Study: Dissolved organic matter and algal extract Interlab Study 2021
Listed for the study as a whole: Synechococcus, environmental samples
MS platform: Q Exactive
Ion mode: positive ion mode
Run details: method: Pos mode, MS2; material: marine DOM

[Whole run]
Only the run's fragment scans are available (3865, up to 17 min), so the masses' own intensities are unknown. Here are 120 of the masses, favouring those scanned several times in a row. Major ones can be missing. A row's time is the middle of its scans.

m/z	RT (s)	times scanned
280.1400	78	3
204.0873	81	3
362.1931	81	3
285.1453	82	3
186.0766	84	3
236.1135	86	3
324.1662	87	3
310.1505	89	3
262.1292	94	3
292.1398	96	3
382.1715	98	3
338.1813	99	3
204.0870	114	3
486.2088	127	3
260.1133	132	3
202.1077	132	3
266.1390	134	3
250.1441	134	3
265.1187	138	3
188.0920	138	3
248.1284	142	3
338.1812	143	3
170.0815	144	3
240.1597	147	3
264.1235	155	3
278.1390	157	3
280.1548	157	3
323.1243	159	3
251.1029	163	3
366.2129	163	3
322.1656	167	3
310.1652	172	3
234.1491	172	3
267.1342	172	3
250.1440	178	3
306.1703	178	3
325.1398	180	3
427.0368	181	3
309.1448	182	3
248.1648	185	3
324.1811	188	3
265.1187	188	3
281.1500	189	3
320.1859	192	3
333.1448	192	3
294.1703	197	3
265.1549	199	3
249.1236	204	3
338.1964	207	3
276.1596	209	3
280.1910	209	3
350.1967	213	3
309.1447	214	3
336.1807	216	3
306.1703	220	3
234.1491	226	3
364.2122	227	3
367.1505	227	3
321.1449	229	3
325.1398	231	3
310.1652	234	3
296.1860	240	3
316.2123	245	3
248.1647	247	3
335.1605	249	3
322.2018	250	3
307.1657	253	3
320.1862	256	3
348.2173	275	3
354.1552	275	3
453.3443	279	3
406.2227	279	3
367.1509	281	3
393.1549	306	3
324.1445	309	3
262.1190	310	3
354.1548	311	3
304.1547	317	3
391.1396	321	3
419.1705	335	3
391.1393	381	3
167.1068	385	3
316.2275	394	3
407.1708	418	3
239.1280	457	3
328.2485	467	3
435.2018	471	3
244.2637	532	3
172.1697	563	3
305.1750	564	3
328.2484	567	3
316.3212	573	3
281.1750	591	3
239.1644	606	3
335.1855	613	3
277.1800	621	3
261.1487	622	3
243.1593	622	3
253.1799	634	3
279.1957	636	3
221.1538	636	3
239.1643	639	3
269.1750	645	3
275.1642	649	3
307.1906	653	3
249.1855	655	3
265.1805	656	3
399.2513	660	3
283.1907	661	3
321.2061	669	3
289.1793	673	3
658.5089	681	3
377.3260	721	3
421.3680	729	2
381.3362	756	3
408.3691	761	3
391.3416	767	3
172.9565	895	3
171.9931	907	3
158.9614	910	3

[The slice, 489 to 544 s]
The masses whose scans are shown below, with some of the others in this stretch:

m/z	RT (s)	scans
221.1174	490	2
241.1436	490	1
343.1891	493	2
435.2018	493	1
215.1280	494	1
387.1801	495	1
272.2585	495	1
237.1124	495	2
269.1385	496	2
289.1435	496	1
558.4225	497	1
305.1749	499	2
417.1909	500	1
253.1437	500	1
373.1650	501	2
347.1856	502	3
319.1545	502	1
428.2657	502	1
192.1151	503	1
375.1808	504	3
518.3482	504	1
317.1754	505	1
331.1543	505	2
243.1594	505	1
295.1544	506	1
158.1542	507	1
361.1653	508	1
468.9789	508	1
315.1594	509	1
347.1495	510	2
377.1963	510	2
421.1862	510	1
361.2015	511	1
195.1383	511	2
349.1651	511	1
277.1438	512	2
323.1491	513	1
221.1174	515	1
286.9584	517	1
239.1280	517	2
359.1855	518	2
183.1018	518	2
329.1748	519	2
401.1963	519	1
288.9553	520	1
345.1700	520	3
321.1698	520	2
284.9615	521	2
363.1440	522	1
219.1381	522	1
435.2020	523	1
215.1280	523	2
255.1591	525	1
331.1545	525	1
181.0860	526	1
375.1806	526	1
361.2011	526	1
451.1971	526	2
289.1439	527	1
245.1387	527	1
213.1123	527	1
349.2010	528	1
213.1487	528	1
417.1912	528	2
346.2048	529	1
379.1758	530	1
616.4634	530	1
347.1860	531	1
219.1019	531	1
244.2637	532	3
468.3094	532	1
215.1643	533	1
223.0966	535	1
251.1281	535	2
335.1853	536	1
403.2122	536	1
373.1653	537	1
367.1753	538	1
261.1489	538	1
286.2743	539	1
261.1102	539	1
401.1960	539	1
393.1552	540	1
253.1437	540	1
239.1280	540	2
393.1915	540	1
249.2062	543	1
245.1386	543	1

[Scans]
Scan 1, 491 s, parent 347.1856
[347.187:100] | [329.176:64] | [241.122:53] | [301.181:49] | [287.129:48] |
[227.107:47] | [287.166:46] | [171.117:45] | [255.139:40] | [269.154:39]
Composition C20H27O5+; not identified further.
Assigned peaks:
- 171.117 = C13H15+
- 227.107 = C15H15O2+
- 241.122 = C16H17O2+
- 255.139 = C17H19O2+ (loss of C3H8O3)
- 269.154 = C18H21O2+ (loss of C2H6O3)
- 287.129 = C17H19O4+ (loss of C3H8O)
- 287.166 = C18H23O3+ (loss of C2H4O2)
- 301.181 = C19H25O3+ (loss of CH2O2)
- 329.176 = C20H25O4+ (loss of H2O)
- 347.187 = precursor

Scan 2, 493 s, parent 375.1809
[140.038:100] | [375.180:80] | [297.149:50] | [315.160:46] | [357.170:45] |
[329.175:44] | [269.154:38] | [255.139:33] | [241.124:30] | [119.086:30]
Ion C21H27O6+, likely [M+H]+ of C21H26O6; structure open.
Assigned peaks:
- 119.086 = C9H11+
- 241.124 = C16H17O2+
- 255.139 = C17H19O2+
- 269.154 = C18H21O2+
- 297.149 = C19H21O3+ (loss of C2H6O3)
- 315.160 = C19H23O4+ (loss of C2H4O2)
- 329.175 = C20H25O4+ (loss of CH2O2)
- 357.170 = C21H25O5+ (loss of H2O)
- 375.180 = precursor

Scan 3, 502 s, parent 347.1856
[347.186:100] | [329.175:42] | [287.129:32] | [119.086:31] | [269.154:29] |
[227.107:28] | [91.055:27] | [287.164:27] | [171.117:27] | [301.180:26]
Composition C20H27O5+; not identified further.
Assigned peaks:
- 91.055 = C7H7+
- 119.086 = C9H11+
- 171.117 = C13H15+
- 227.107 = C15H15O2+
- 269.154 = C18H21O2+ (loss of C2H6O3)
- 287.129 = C17H19O4+ (loss of C3H8O)
- 287.164 = C18H23O3+ (loss of C2H4O2)
- 301.180 = C19H25O3+ (loss of CH2O2)
- 329.175 = C20H25O4+ (loss of H2O)
- 347.186 = precursor

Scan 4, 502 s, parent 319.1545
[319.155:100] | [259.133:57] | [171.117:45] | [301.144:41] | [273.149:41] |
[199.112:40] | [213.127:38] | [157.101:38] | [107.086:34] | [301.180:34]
Composition C18H23O5+; not identified further.
Assigned peaks:
- 107.086 = C8H11+
- 157.101 = C12H13+
- 171.117 = C13H15+
- 199.112 = C14H15O+
- 213.127 = C15H17O+
- 259.133 = C16H19O3+ (loss of C2H4O2)
- 273.149 = C17H21O3+ (loss of CH2O2)
- 301.144 = C18H21O4+ (loss of H2O)
- 319.155 = precursor

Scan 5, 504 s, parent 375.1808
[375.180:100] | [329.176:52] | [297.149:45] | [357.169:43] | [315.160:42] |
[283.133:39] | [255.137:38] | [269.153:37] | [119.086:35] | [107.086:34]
Composition C21H27O6+; not identified further.
Assigned peaks:
- 107.086 = C8H11+
- 119.086 = C9H11+
- 255.137 = C17H19O2+
- 283.133 = C18H19O3+ (loss of C3H8O3)
- 297.149 = C19H21O3+ (loss of C2H6O3)
- 315.160 = C19H23O4+ (loss of C2H4O2)
- 329.176 = C20H25O4+ (loss of CH2O2)
- 357.169 = C21H25O5+ (loss of H2O)
- 375.180 = precursor

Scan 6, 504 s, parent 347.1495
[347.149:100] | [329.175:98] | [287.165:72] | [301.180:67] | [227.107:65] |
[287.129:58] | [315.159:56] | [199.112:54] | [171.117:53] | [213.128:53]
Composition C19H23O6+; not identified further.
Assigned peaks:
- 171.117 = C13H15+
- 199.112 = C14H15O+
- 213.128 = C15H17O+
- 227.107 = C15H15O2+
- 287.129 = C17H19O4+ (loss of C2H4O2)
- 347.149 = precursor

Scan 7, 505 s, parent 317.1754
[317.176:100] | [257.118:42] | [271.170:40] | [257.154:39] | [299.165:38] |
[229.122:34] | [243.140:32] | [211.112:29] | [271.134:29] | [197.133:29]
Composition C19H25O4+; not identified further.
Assigned peaks:
- 197.133 = C15H17+
- 211.112 = C15H15O+
- 229.122 = C15H17O2+ (loss of C4H8O2)
- 243.140 = C16H19O2+ (loss of C3H6O2)
- 257.118 = C16H17O3+ (loss of C3H8O)
- 257.154 = C17H21O2+ (loss of C2H4O2)
- 271.134 = C17H19O3+ (loss of C2H6O)
- 271.170 = C18H23O2+ (loss of CH2O2)
- 299.165 = C19H23O3+ (loss of H2O)
- 317.176 = precursor

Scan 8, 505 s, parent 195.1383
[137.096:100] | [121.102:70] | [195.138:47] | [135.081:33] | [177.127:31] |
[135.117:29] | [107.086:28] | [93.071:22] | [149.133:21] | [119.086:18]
Composition C12H19O2+; not identified further.
Assigned peaks:
- 93.071 = C7H9+
- 107.086 = C8H11+ (loss of C4H8O2)
- 119.086 = C9H11+ (loss of C3H8O2)
- 135.081 = C9H11O+ (loss of C3H8O)
- 135.117 = C10H15+ (loss of C2H4O2)
- 137.096 = C9H13O+ (loss of C3H6O)
- 149.133 = C11H17+ (loss of CH2O2)
- 177.127 = C12H17O+ (loss of H2O)
- 195.138 = precursor

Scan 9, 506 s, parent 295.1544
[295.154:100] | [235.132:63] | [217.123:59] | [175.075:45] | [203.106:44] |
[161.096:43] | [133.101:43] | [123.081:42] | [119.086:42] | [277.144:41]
Ion C16H23O5+, likely [M+H]+ of C16H22O5; structure open.
Assigned peaks:
- 119.086 = C9H11+
- 161.096 = C11H13O+
- 175.075 = C11H11O2+
- 203.106 = C13H15O2+ (loss of C3H8O3)
- 217.123 = C14H17O2+ (loss of C2H6O3)
- 277.144 = C16H21O4+ (loss of H2O)
- 295.154 = precursor

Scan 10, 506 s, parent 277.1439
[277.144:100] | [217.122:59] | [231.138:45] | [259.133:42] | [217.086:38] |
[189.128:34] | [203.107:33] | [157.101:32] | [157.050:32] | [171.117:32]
Composition C16H21O4+; not identified further.
Assigned peaks:
- 157.050 = C7H9O4+
- 157.101 = C12H13+
- 171.117 = C13H15+
- 189.128 = C13H17O+ (loss of C3H4O3)
- 203.107 = C13H15O2+ (loss of C3H6O2)
- 217.086 = C13H13O3+ (loss of C3H8O)
- 217.122 = C14H17O2+ (loss of C2H4O2)
- 231.138 = C15H19O2+ (loss of CH2O2)
- 259.133 = C16H19O3+ (loss of H2O)
- 277.144 = precursor

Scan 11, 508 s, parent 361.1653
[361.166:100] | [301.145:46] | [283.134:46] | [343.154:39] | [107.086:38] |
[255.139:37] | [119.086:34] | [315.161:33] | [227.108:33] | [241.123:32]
Composition C20H25O6+; not identified further.
Assigned peaks:
- 107.086 = C8H11+
- 119.086 = C9H11+
- 227.108 = C15H15O2+
- 241.123 = C16H17O2+
- 255.139 = C17H19O2+
- 283.134 = C18H19O3+ (loss of C2H6O3)
- 301.145 = C18H21O4+ (loss of C2H4O2)
- 315.161 = C19H23O4+ (loss of CH2O2)
- 343.154 = C20H23O5+ (loss of H2O)
- 361.166 = precursor

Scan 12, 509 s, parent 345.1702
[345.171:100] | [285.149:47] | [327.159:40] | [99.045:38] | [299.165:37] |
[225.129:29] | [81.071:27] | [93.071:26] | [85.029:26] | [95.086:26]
Composition C20H25O5+; not identified further.
Assigned peaks:
- 81.071 = C6H9+
- 85.029 = C4H5O2+
- 93.071 = C7H9+
- 95.086 = C7H11+
- 99.045 = C5H7O2+
- 225.129 = C16H17O+
- 285.149 = C18H21O3+ (loss of C2H4O2)
- 299.165 = C19H23O3+ (loss of CH2O2)
- 327.159 = C20H23O4+ (loss of H2O)
- 345.171 = precursor

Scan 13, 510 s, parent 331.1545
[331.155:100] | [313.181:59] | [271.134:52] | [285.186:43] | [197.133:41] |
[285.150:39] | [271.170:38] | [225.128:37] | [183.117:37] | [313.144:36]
Composition C19H23O5+; not identified further.
Assigned peaks:
- 183.117 = C14H15+
- 197.133 = C15H17+
- 225.128 = C16H17O+
- 271.134 = C17H19O3+ (loss of C2H4O2)
- 285.150 = C18H21O3+ (loss of CH2O2)
- 313.144 = C19H21O4+ (loss of H2O)
- 331.155 = precursor

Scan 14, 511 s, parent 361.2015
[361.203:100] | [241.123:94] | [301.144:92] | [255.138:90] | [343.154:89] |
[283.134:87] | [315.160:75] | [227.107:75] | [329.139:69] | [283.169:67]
Composition C21H29O5+; not identified further.
Assigned peaks:
- 227.107 = C15H15O2+
- 241.123 = C16H17O2+
- 255.138 = C17H19O2+
- 283.134 = C18H19O3+
- 283.169 = C19H23O2+ (loss of C2H6O3)
- 301.144 = C18H21O4+ (loss of C3H8O)
- 315.160 = C19H23O4+ (loss of C2H6O)
- 361.203 = precursor

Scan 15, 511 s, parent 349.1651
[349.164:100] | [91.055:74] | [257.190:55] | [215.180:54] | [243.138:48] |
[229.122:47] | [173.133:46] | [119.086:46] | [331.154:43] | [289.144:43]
Composition C19H25O6+; not identified further.
Assigned peaks:
- 91.055 = C7H7+
- 119.086 = C9H11+
- 173.133 = C13H17+
- 215.180 = C16H23+
- 229.122 = C15H17O2+
- 243.138 = C16H19O2+
- 289.144 = C17H21O4+ (loss of C2H4O2)
- 331.154 = C19H23O5+ (loss of H2O)
- 349.164 = precursor

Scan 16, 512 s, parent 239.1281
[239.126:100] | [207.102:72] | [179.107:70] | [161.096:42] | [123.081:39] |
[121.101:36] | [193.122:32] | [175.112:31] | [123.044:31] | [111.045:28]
Level 3: related to the [M+H]+ ion of Methyl jasmonate, CCC=CCC1C(=O)CCC1CC(=O)OC, with +O -H2 (+13.9793 Da). 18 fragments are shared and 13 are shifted. Likely C13H18O4, observed as [M+H]+. The formula is firmer than the structure.
Assigned peaks:
- 111.045 = C6H7O2+
- 123.044 = C7H7O2+
- 161.096 = C11H13O+ (loss of C2H6O3)
- 175.112 = C12H15O+ (loss of CH2O2 + H2O)
- 179.107 = C11H15O2+ (loss of C2H4O2)
- 193.122 = C12H17O2+ (loss of CH2O2)
- 207.102 = C12H15O3+ (loss of CH4O)
- 239.126 = precursor

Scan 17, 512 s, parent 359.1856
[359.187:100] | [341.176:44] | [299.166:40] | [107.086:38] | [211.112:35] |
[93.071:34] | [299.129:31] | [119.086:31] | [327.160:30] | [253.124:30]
Composition C21H27O5+; not identified further.
Assigned peaks:
- 93.071 = C7H9+
- 107.086 = C8H11+
- 119.086 = C9H11+
- 211.112 = C15H15O+
- 253.124 = C17H17O2+
- 299.129 = C18H19O4+ (loss of C3H8O)
- 299.166 = C19H23O3+ (loss of C2H4O2)
- 327.160 = C20H23O4+ (loss of CH4O)
- 341.176 = C21H25O4+ (loss of H2O)
- 359.187 = precursor

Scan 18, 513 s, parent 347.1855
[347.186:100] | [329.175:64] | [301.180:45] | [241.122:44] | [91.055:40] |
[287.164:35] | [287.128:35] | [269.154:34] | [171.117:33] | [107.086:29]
Composition C20H27O5+; not identified further.
Assigned peaks:
- 91.055 = C7H7+
- 107.086 = C8H11+
- 171.117 = C13H15+
- 241.122 = C16H17O2+
- 269.154 = C18H21O2+ (loss of C2H6O3)
- 287.128 = C17H19O4+ (loss of C3H8O)
- 287.164 = C18H23O3+ (loss of C2H4O2)
- 301.180 = C19H25O3+ (loss of CH2O2)
- 329.175 = C20H25O4+ (loss of H2O)
- 347.186 = precursor

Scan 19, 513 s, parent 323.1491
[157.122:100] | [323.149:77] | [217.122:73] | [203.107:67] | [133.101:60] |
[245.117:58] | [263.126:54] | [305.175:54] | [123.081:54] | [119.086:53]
Ion C17H23O6+, likely [M+H]+ of C17H22O6; structure open.
Assigned peaks:
- 119.086 = C9H11+
- 157.122 = C9H17O2+
- 203.107 = C13H15O2+
- 217.122 = C14H17O2+
- 245.117 = C15H17O3+ (loss of C2H6O3)
- 323.149 = precursor

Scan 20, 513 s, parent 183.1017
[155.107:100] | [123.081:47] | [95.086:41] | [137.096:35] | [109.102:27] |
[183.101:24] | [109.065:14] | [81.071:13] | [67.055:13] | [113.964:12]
Composition C10H15O3+; not identified further.
Assigned peaks:
- 67.055 = C5H7+
- 81.071 = C6H9+
- 95.086 = C7H11+ (loss of C3H4O3)
- 109.065 = C7H9O+ (loss of C3H6O2)
- 109.102 = C8H13+ (loss of C2H2O3)
- 137.096 = C9H13O+ (loss of CH2O2)
- 155.107 = C9H15O2+ (loss of CO)
- 183.101 = precursor

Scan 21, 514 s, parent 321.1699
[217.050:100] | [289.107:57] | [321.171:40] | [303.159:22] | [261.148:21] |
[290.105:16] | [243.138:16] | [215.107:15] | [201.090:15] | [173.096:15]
Ion C18H25O5+, likely [M+H]+ of C18H24O5; structure open.
Assigned peaks:
- 173.096 = C12H13O+
- 215.107 = C14H15O2+
- 243.138 = C16H19O2+ (loss of C2H6O3)
- 261.148 = C16H21O3+ (loss of C2H4O2)
- 303.159 = C18H23O4+ (loss of H2O)
- 321.171 = precursor

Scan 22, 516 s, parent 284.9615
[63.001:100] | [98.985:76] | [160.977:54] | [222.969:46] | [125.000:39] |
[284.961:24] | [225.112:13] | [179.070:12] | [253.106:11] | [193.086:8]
[M+H]+ of C6H12Cl3O4P, probably Tris(2-chloroethyl) phosphate, O=P(OCCCl)(OCCCl)OCCCl.
Possible structures for C6H12Cl3O4P [M+H]+ (probability):
- Tris(2-chloroethyl) phosphate, O=P(OCCCl)(OCCCl)OCCCl 71%
- something else 29%

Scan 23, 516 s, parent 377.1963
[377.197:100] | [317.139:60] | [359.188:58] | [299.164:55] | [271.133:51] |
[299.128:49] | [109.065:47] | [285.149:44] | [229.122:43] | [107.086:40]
Ion C21H29O6+, likely [M+H]+ of C21H28O6; structure open.
Assigned peaks:
- 107.086 = C8H11+
- 109.065 = C7H9O+
- 229.122 = C15H17O2+
- 271.133 = C17H19O3+
- 285.149 = C18H21O3+ (loss of C3H8O3)
- 299.128 = C18H19O4+
- 299.164 = C19H23O3+ (loss of C2H6O3)
- 317.139 = C18H21O5+ (loss of C3H8O)
- 359.188 = C21H27O5+ (loss of H2O)
- 377.197 = precursor

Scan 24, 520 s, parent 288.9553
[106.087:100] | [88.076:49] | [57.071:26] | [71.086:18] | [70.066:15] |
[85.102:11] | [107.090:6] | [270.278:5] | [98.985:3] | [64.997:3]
Fragments with one fitting formula: 88.076 C4H10NO+, 85.102 C6H13+, 71.086 C5H11+, 70.066 C4H8N+, 57.071 C4H9+.

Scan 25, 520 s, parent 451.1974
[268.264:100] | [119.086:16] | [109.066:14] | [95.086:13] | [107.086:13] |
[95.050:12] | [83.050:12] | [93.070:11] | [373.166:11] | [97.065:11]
Best ion formula, uncertain: C23H31O9+.
Assigned peaks:
- 83.050 = C5H7O+
- 93.070 = C7H9+
- 95.050 = C6H7O+
- 95.086 = C7H11+
- 97.065 = C6H9O+
- 107.086 = C8H11+
- 109.066 = C7H9O+
- 119.086 = C9H11+
- 373.166 = C21H25O6+ (loss of C2H6O3)

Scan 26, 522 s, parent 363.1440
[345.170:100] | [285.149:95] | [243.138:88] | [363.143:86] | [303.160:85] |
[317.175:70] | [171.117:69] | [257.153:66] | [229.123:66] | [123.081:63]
Ion C19H23O7+, likely [M+H]+ of C19H22O7; structure open.
Assigned peaks:
- 171.117 = C13H15+
- 229.123 = C15H17O2+
- 243.138 = C16H19O2+
- 257.153 = C17H21O2+
- 285.149 = C18H21O3+ (loss of CH2O4)
- 363.143 = precursor
Possible structures for C19H22O7 [M+H]+ (probability):
- Nagilactone C, CC(C)c1oc(=O)cc2c1C(O)C1OC(=O)C3(C)C(O)C4OC4C2(C)C13 14%
- CC1C(=O)OC2CC34C5OC(=O)C3(OC3OC(=O)C(C)C34C(C)C5C)C21 4%
- something else 82%

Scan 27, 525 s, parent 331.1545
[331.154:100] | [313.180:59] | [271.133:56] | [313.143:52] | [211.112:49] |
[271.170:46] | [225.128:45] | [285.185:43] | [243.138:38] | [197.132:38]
Composition C19H23O5+; not identified further.
Assigned peaks:
- 197.132 = C15H17+
- 211.112 = C15H15O+
- 225.128 = C16H17O+
- 243.138 = C16H19O2+ (loss of C3H4O3)
- 271.133 = C17H19O3+ (loss of C2H4O2)
- 313.143 = C19H21O4+ (loss of H2O)
- 331.154 = precursor

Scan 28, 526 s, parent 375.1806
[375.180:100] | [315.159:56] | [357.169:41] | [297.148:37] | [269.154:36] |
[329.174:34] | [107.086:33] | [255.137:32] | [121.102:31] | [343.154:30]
Ion C21H27O6+, likely [M+H]+ of C21H26O6; structure open.
Assigned peaks:
- 107.086 = C8H11+
- 269.154 = C18H21O2+
- 297.148 = C19H21O3+ (loss of C2H6O3)
- 315.159 = C19H23O4+ (loss of C2H4O2)
- 329.174 = C20H25O4+ (loss of CH2O2)
- 343.154 = C20H23O5+ (loss of CH4O)
- 375.180 = precursor

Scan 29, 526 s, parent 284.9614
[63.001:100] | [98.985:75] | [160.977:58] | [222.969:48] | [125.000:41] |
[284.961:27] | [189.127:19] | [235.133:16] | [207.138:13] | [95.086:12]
[M+H]+ of C6H12Cl3O4P, probably Tris(2-chloroethyl) phosphate, O=P(OCCCl)(OCCCl)OCCCl.
Possible structures for C6H12Cl3O4P [M+H]+ (probability):
- Tris(2-chloroethyl) phosphate, O=P(OCCCl)(OCCCl)OCCCl 70%
- something else 30%

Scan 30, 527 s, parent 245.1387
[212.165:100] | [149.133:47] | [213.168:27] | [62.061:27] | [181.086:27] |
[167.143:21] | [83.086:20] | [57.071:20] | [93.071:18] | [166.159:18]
Ion C12H21O5+, likely [M+H]+ of C12H20O5; structure open.
Assigned peaks:
- 57.071 = C4H9+
- 83.086 = C6H11+
- 93.071 = C7H9+
- 149.133 = C11H17+ (loss of CH4O5)
- 167.143 = C11H19O+ (loss of CH2O4)
- 181.086 = C10H13O3+

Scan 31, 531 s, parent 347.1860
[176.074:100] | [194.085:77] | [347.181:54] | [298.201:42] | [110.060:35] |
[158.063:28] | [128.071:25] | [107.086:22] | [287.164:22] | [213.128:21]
Fragments with one fitting formula: 107.086 C8H11+.

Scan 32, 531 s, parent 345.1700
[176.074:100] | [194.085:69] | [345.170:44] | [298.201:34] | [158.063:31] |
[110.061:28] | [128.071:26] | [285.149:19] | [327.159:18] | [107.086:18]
Ion C20H25O5+, likely [M+H]+ of C20H24O5; structure open. Much of the strong signal is not assigned to this ion.

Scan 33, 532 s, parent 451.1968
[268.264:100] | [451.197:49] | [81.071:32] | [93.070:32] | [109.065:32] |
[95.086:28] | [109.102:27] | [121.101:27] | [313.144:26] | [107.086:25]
Best ion formula, uncertain: C23H31O9+.
Assigned peaks:
- 81.071 = C6H9+
- 93.070 = C7H9+
- 95.086 = C7H11+
- 107.086 = C8H11+
- 109.065 = C7H9O+
- 109.102 = C8H13+
- 313.144 = C19H21O4+
- 451.197 = precursor

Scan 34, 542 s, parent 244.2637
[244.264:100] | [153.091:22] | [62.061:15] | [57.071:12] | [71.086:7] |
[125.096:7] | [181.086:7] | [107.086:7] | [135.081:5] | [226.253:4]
Composition C15H34NO+; not identified further.

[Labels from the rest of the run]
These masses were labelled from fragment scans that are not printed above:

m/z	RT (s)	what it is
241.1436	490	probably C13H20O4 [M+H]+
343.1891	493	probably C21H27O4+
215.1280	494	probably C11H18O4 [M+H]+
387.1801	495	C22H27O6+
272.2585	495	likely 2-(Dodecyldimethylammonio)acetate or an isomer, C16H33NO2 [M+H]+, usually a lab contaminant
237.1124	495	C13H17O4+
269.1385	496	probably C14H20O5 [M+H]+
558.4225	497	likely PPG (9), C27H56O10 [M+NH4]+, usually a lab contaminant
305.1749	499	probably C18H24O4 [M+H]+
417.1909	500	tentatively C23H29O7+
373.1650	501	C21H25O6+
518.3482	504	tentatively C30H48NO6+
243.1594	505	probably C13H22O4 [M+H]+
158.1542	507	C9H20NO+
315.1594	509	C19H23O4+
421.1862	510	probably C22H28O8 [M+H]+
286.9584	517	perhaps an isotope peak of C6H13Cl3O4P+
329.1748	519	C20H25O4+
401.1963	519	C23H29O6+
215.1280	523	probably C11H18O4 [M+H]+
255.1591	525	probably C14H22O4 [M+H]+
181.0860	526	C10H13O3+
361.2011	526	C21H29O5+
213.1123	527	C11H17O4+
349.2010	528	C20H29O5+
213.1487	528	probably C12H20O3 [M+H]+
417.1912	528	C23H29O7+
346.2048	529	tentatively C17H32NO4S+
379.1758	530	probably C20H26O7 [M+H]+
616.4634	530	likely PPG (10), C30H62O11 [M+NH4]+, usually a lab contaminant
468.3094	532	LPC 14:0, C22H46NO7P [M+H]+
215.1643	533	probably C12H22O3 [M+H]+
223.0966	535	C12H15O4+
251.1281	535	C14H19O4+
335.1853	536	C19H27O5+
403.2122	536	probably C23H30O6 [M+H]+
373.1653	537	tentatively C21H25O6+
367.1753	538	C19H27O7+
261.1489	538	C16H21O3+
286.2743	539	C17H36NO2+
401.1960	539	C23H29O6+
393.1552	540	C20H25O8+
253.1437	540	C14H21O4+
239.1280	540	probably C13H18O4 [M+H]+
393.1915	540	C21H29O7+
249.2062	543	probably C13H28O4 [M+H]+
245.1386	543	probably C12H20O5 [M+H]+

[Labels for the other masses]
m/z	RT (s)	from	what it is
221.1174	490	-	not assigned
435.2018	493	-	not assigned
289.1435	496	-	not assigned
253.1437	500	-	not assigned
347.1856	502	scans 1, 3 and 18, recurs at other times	C20H27O5+ (perhaps background, or a peak's tail)
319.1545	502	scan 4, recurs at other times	C18H23O5+ (perhaps background, or a peak's tail)
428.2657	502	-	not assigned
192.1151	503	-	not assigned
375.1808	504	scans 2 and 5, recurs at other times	probably C21H26O6 [M+H]+ (perhaps background, or a peak's tail)
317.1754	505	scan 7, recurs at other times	C19H25O4+ (perhaps background, or a peak's tail)
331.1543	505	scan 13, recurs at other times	C19H23O5+ (perhaps background, or a peak's tail)
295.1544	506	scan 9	probably C16H22O5 [M+H]+
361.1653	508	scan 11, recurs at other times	C20H25O6+ (perhaps background, or a peak's tail)
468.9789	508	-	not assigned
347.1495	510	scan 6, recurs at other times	C19H23O6+ (perhaps background, or a peak's tail)
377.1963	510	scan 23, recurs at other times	probably C21H28O6 [M+H]+ (perhaps background, or a peak's tail)
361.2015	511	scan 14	C21H29O5+
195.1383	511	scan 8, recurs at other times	C12H19O2+ (perhaps background, or a peak's tail)
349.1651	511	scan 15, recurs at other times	C19H25O6+ (perhaps background, or a peak's tail)
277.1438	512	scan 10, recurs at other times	C16H21O4+ (perhaps background, or a peak's tail)
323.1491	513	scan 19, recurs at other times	probably C17H22O6 [M+H]+ (perhaps background, or a peak's tail)
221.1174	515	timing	probably [M+H-H2O]+ of the molecule that gives 239.1280 (C13H18O4)
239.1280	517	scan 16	probably C13H18O4 [M+H]+
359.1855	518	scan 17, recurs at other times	C21H27O5+ (perhaps background, or a peak's tail)
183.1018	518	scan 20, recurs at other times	C10H15O3+ (perhaps background, or a peak's tail)
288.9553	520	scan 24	not assigned
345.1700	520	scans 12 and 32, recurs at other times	probably C20H24O5 [M+H]+ (the spectrum may be mixed) (perhaps background, or a peak's tail)
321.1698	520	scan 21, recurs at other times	probably C18H24O5 [M+H]+ (perhaps background, or a peak's tail)
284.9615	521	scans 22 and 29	likely Tris(2-chloroethyl) phosphate, C6H12Cl3O4P [M+H]+, usually a lab contaminant
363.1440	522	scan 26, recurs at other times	probably C19H22O7 [M+H]+ (perhaps background, or a peak's tail)
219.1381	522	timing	probably [M+H-2H2O]+ of the molecule that gives 255.1591 (C14H22O4)
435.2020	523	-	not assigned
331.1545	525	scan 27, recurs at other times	C19H23O5+ (perhaps background, or a peak's tail)
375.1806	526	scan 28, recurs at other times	probably C21H26O6 [M+H]+ (perhaps background, or a peak's tail)
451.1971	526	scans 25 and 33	tentatively C23H31O9+
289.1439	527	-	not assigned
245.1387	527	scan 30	probably C12H20O5 [M+H]+
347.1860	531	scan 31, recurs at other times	not assigned (perhaps background, or a peak's tail)
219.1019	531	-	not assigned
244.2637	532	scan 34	probably C15H34NO+
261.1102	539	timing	probably [M+Na]+ of the molecule that gives 239.1280 (C13H18O4)

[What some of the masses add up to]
- At 517 s, 2 masses probably come from one molecule, C13H18O4: 239.1280 [M+H]+ and 221.1174 [M+H-H2O]+.
- At 525 s, 2 masses probably come from one molecule, C14H22O4: 255.1591 [M+H]+ and 219.1381 [M+H-2H2O]+.
- At 540 s, 2 masses probably come from one molecule, C13H18O4: 239.1280 [M+H]+ and 261.1102 [M+Na]+.